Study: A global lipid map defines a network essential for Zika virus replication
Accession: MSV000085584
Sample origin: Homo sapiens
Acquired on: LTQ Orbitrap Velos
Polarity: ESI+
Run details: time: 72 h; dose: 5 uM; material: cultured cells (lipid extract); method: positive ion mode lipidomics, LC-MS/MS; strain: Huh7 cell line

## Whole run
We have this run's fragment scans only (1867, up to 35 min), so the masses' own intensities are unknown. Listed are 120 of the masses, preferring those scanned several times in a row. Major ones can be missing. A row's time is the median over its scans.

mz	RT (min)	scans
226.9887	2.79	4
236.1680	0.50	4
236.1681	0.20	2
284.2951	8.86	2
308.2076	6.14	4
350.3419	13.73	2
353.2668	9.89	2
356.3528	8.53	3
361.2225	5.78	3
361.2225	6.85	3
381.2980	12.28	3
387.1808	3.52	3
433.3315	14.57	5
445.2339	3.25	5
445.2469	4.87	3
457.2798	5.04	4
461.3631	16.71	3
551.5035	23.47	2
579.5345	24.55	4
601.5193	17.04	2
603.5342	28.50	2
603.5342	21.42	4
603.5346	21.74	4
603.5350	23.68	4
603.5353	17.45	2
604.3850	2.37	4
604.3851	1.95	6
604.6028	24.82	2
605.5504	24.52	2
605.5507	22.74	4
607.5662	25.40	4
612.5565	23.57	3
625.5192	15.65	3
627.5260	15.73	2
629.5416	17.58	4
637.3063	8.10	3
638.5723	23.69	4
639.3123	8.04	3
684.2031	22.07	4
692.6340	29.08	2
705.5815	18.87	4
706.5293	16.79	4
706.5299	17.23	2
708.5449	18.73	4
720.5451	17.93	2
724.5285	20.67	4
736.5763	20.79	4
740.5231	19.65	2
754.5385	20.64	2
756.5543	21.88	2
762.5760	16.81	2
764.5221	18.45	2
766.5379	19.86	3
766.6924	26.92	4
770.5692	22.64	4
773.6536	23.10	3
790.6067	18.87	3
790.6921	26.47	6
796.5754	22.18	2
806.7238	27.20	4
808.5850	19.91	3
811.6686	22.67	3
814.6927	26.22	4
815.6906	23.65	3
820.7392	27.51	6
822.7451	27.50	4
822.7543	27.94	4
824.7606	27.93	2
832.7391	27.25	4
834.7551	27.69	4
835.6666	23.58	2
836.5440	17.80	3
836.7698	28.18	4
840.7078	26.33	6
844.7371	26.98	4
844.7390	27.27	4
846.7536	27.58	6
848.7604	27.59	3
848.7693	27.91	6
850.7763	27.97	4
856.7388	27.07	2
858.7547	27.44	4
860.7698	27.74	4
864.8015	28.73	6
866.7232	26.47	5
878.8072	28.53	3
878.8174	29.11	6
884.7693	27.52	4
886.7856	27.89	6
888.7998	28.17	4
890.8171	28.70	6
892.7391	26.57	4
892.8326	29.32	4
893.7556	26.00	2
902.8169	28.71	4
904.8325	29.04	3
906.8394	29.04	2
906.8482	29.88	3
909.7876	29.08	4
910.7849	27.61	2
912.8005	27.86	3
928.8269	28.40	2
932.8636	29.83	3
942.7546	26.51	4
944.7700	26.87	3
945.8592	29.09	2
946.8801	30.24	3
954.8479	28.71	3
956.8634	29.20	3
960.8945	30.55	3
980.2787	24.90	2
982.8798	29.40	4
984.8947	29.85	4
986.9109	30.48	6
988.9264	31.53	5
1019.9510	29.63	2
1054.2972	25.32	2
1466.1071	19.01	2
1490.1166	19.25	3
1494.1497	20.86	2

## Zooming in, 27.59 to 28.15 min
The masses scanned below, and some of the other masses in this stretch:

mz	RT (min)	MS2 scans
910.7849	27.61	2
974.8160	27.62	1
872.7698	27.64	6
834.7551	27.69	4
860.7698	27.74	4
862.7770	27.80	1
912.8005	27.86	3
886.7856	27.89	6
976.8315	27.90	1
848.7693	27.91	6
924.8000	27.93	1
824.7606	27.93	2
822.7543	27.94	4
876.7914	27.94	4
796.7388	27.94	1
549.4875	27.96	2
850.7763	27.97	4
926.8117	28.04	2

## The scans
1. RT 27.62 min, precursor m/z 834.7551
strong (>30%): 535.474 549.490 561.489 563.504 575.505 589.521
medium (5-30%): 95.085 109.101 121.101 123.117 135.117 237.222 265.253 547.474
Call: [M+NH4]+ of TG 49:2, C52H96O6 (rule-based lipid annotation).
Peak formulas, by exact mass:
  589.521 C38H69O4+
  575.505 C37H67O4+
  563.504 C36H67O4+
  561.489 C36H65O4+
  549.490 C35H65O4+
  547.474 C35H63O4+
  535.474 C34H63O4+
  265.253 C18H33O+
  237.222 C16H29O+
  135.117 C10H15+
  123.117 C9H15+
  121.101 C9H13+
  109.101 C8H13+
  95.085 C7H11+

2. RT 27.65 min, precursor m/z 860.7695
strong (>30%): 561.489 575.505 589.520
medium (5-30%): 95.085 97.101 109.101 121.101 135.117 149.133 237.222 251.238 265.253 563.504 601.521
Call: [M+NH4]+ of TG 51:3, C54H98O6 (rule-based lipid annotation).
Peak formulas, by exact mass:
  601.521 C39H69O4+
  589.520 C38H69O4+
  575.505 C37H67O4+
  563.504 C36H67O4+
  561.489 C36H65O4+
  265.253 C18H33O+
  251.238 C17H31O+
  237.222 C16H29O+
  149.133 C11H17+
  135.117 C10H15+
  121.101 C9H13+
  109.101 C8H13+
  97.101 C7H13+
  95.085 C7H11+

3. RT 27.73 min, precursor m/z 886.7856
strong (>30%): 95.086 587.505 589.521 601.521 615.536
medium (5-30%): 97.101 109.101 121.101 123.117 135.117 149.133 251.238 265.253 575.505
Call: triacylglycerol; TG 53:4; C56H100O6; [M+NH4]+.
Peak formulas, by exact mass:
  615.536 C40H71O4+
  601.521 C39H69O4+
  589.521 C38H69O4+
  587.505 C38H67O4+
  575.505 C37H67O4+
  265.253 C18H33O+
  251.238 C17H31O+
  149.133 C11H17+
  135.117 C10H15+
  123.117 C9H15+
  121.101 C9H13+
  109.101 C8H13+
  97.101 C7H13+
  95.086 C7H11+

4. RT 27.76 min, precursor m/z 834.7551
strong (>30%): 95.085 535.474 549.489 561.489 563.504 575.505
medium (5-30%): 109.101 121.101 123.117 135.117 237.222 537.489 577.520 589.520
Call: triacylglycerol; TG 49:2; C52H96O6; [M+NH4]+.
Peak formulas, by exact mass:
  589.520 C38H69O4+
  577.520 C37H69O4+
  575.505 C37H67O4+
  563.504 C36H67O4+
  561.489 C36H65O4+
  549.489 C35H65O4+
  537.489 C34H65O4+
  535.474 C34H63O4+
  237.222 C16H29O+
  135.117 C10H15+
  123.117 C9H15+
  121.101 C9H13+
  109.101 C8H13+
  95.085 C7H11+

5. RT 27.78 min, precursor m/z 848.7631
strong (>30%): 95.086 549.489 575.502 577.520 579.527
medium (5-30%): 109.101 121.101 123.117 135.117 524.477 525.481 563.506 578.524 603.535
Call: Tentative composition C53H100NO6+.

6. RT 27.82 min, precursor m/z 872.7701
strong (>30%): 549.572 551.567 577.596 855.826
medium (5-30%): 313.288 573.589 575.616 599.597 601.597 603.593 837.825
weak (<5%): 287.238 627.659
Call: Tentative composition C55H102NO6+.

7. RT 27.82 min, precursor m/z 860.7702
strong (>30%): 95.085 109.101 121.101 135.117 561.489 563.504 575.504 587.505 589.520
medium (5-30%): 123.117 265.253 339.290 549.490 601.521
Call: Lipid: TG 51:3 (C54H98O6, [M+NH4]+).
Peak formulas, by exact mass:
  601.521 C39H69O4+
  589.520 C38H69O4+
  587.505 C38H67O4+
  575.504 C37H67O4+
  563.504 C36H67O4+
  561.489 C36H65O4+
  549.490 C35H65O4+
  339.290 C21H39O3+
  265.253 C18H33O+
  135.117 C10H15+
  123.117 C9H15+
  121.101 C9H13+
  109.101 C8H13+
  95.085 C7H11+

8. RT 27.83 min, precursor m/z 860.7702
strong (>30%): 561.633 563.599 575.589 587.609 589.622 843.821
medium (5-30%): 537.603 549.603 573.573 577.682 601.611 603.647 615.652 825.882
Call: Tentative composition C54H102NO6+.

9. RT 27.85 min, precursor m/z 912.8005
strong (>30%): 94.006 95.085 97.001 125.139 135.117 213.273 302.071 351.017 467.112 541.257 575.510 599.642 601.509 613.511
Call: The ion is C58H106NO6+.

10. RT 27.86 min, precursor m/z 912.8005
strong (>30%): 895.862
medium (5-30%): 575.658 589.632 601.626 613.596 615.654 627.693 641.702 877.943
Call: Tentative composition C58H106NO6+. Much of the strong signal is not assigned to this ion.

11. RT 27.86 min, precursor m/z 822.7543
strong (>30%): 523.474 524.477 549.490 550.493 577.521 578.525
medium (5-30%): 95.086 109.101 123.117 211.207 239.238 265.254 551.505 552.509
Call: triacylglycerol; TG 48:1; C51H96O6; [M+NH4]+.
Peak formulas, by exact mass:
  577.521 C37H69O4+
  551.505 C35H67O4+
  549.490 C35H65O4+
  523.474 C33H63O4+
  265.254 C18H33O+
  239.238 C16H31O+
  211.207 C14H27O+
  123.117 C9H15+
  109.101 C8H13+
  95.086 C7H11+

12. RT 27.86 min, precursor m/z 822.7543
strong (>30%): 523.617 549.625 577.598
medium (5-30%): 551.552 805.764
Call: Tentative composition C51H100NO6+.

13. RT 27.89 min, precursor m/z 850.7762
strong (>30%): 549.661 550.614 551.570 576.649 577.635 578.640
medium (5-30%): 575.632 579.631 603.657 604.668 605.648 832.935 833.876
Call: Tentative composition C53H102NO6+. The selected precursor is its M+2 isotope peak.

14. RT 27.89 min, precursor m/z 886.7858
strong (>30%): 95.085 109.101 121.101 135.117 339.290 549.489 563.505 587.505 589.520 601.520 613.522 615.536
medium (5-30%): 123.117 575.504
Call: triacylglycerol; TG 53:4; C56H100O6; [M+NH4]+.
Peak formulas, by exact mass:
  615.536 C40H71O4+
  613.522 C40H69O4+
  601.520 C39H69O4+
  589.520 C38H69O4+
  587.505 C38H67O4+
  575.504 C37H67O4+
  563.505 C36H67O4+
  549.489 C35H65O4+
  339.290 C21H39O3+
  135.117 C10H15+
  123.117 C9H15+
  121.101 C9H13+
  109.101 C8H13+
  95.085 C7H11+

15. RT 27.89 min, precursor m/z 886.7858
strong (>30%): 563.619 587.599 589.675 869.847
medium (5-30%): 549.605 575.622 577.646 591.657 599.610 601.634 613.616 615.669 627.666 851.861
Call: Tentative composition C56H104NO6+.

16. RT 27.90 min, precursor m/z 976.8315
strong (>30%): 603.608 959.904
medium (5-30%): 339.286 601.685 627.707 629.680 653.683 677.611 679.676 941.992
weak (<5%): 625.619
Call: Tentative composition C63H110NO6+. Much of the strong signal is not assigned to this ion.

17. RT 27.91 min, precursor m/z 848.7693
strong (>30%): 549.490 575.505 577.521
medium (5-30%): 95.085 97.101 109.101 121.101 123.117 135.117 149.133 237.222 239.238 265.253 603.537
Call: Level 3: TG 50:2 | C53H98O6 | [M+NH4]+.
Peak formulas, by exact mass:
  603.537 C39H71O4+
  577.521 C37H69O4+
  575.505 C37H67O4+
  549.490 C35H65O4+
  265.253 C18H33O+
  239.238 C16H31O+
  237.222 C16H29O+
  149.133 C11H17+
  135.117 C10H15+
  123.117 C9H15+
  121.101 C9H13+
  109.101 C8H13+
  97.101 C7H13+
  95.085 C7H11+

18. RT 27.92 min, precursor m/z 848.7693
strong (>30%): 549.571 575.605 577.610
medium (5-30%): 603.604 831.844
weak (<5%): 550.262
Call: The ion is C53H102NO6+. This scan alone may not settle the call.

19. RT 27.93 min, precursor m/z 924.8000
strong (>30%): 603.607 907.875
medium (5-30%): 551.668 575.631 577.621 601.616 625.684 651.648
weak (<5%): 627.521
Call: Tentative composition C59H106NO6+.

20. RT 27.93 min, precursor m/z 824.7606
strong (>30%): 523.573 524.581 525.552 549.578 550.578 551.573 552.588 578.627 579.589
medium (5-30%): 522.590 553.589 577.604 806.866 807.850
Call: The ion is C51H100NO6+. The selected precursor is its M+2 isotope peak.

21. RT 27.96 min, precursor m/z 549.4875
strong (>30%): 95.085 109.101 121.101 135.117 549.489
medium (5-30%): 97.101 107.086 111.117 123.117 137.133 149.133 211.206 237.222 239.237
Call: The ion is C35H65O4+. Likely class: Glycerolipids.
Peak formulas, by exact mass:
  549.489 precursor
  239.237 C16H31O+
  237.222 C16H29O+
  211.206 C14H27O+
  149.133 C11H17+
  137.133 C10H17+
  135.117 C10H15+
  123.117 C9H15+
  121.101 C9H13+
  111.117 C8H15+
  109.101 C8H13+
  107.086 C8H11+
  97.101 C7H13+
  95.085 C7H11+

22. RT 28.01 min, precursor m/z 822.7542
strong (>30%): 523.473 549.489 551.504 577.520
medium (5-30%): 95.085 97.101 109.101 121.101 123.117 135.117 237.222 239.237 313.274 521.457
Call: triacylglycerol; TG 48:1; C51H96O6; [M+NH4]+. Sum composition; the individual chains are not resolved.
Peak formulas, by exact mass:
  577.520 C37H69O4+
  551.504 C35H67O4+
  549.489 C35H65O4+
  523.473 C33H63O4+
  521.457 C33H61O4+
  313.274 C19H37O3+
  239.237 C16H31O+
  237.222 C16H29O+
  135.117 C10H15+
  123.117 C9H15+
  121.101 C9H13+
  109.101 C8H13+
  97.101 C7H13+
  95.085 C7H11+

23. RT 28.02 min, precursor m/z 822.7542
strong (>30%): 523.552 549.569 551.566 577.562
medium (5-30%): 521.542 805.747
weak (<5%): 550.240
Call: Tentative composition C51H100NO6+. This scan alone may not settle the call.

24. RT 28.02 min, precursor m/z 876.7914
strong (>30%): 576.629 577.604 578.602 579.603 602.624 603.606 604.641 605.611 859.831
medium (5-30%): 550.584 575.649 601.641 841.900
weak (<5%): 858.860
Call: Tentative composition C55H104NO6+. The selected precursor is its M+2 isotope peak.

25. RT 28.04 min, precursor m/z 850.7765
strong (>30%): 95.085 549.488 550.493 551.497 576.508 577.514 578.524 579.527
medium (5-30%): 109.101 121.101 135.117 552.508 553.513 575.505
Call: The ion is C53H102NO6+. The selected precursor is its M+2 isotope peak.

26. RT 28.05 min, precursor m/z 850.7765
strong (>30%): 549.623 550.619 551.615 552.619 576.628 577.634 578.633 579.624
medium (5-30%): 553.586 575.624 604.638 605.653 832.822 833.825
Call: Tentative composition C53H102NO6+. The selected precursor is its M+2 isotope peak.

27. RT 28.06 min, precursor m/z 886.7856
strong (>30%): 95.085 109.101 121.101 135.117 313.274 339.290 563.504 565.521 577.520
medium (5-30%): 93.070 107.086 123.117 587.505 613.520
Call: Lipid: TG 53:4 (C56H100O6, [M+NH4]+).
Peak formulas, by exact mass:
  613.520 C40H69O4+
  587.505 C38H67O4+
  577.520 C37H69O4+
  565.521 C36H69O4+
  563.504 C36H67O4+
  339.290 C21H39O3+
  313.274 C19H37O3+
  135.117 C10H15+
  123.117 C9H15+
  121.101 C9H13+
  109.101 C8H13+
  107.086 C8H11+
  95.085 C7H11+
  93.070 C7H9+

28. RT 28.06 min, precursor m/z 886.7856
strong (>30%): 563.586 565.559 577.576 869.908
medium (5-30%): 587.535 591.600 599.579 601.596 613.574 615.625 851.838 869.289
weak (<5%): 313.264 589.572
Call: Tentative composition C56H104NO6+.

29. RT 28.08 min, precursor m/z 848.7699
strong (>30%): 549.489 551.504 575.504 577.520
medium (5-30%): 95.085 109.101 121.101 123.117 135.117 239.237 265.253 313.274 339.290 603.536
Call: [M+NH4]+ of TG 50:2, C53H98O6 (rule-based lipid annotation).
Peak formulas, by exact mass:
  603.536 C39H71O4+
  577.520 C37H69O4+
  575.504 C37H67O4+
  551.504 C35H67O4+
  549.489 C35H65O4+
  339.290 C21H39O3+
  313.274 C19H37O3+
  265.253 C18H33O+
  239.237 C16H31O+
  135.117 C10H15+
  123.117 C9H15+
  121.101 C9H13+
  109.101 C8H13+
  95.085 C7H11+

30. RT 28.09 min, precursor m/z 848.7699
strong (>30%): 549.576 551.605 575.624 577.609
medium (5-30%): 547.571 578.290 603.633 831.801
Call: The ion is C53H102NO6+. This scan alone may not settle the call.

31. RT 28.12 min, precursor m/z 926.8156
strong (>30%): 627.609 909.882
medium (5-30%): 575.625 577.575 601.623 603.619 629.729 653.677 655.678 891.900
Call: Tentative composition C59H108NO6+. Much of the strong signal is not assigned to this ion.

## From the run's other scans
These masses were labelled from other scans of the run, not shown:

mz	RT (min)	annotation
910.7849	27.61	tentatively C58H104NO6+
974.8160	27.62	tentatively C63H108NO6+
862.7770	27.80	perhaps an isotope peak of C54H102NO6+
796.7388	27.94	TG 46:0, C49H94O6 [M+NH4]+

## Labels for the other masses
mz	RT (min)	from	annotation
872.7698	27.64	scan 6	tentatively C55H102NO6+
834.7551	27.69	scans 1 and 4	TG 49:2, C52H96O6 [M+NH4]+
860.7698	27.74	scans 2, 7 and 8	TG 51:3, C54H98O6 [M+NH4]+
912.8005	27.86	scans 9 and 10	probably C58H106NO6+
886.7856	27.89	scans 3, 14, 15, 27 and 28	TG 53:4, C56H100O6 [M+NH4]+
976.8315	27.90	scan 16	tentatively C63H110NO6+ (the spectrum may be mixed)
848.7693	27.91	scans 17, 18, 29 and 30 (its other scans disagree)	TG 50:2, C53H98O6 [M+NH4]+
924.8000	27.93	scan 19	tentatively C59H106NO6+
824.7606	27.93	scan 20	perhaps an isotope peak of C51H100NO6+
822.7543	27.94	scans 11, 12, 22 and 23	TG 48:1, C51H96O6 [M+NH4]+
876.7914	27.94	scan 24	perhaps an isotope peak of C55H104NO6+
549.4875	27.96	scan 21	C35H65O4+
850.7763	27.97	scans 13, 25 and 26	perhaps an isotope peak of C53H102NO6+
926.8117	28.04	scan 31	tentatively C59H108NO6+ (the spectrum may be mixed)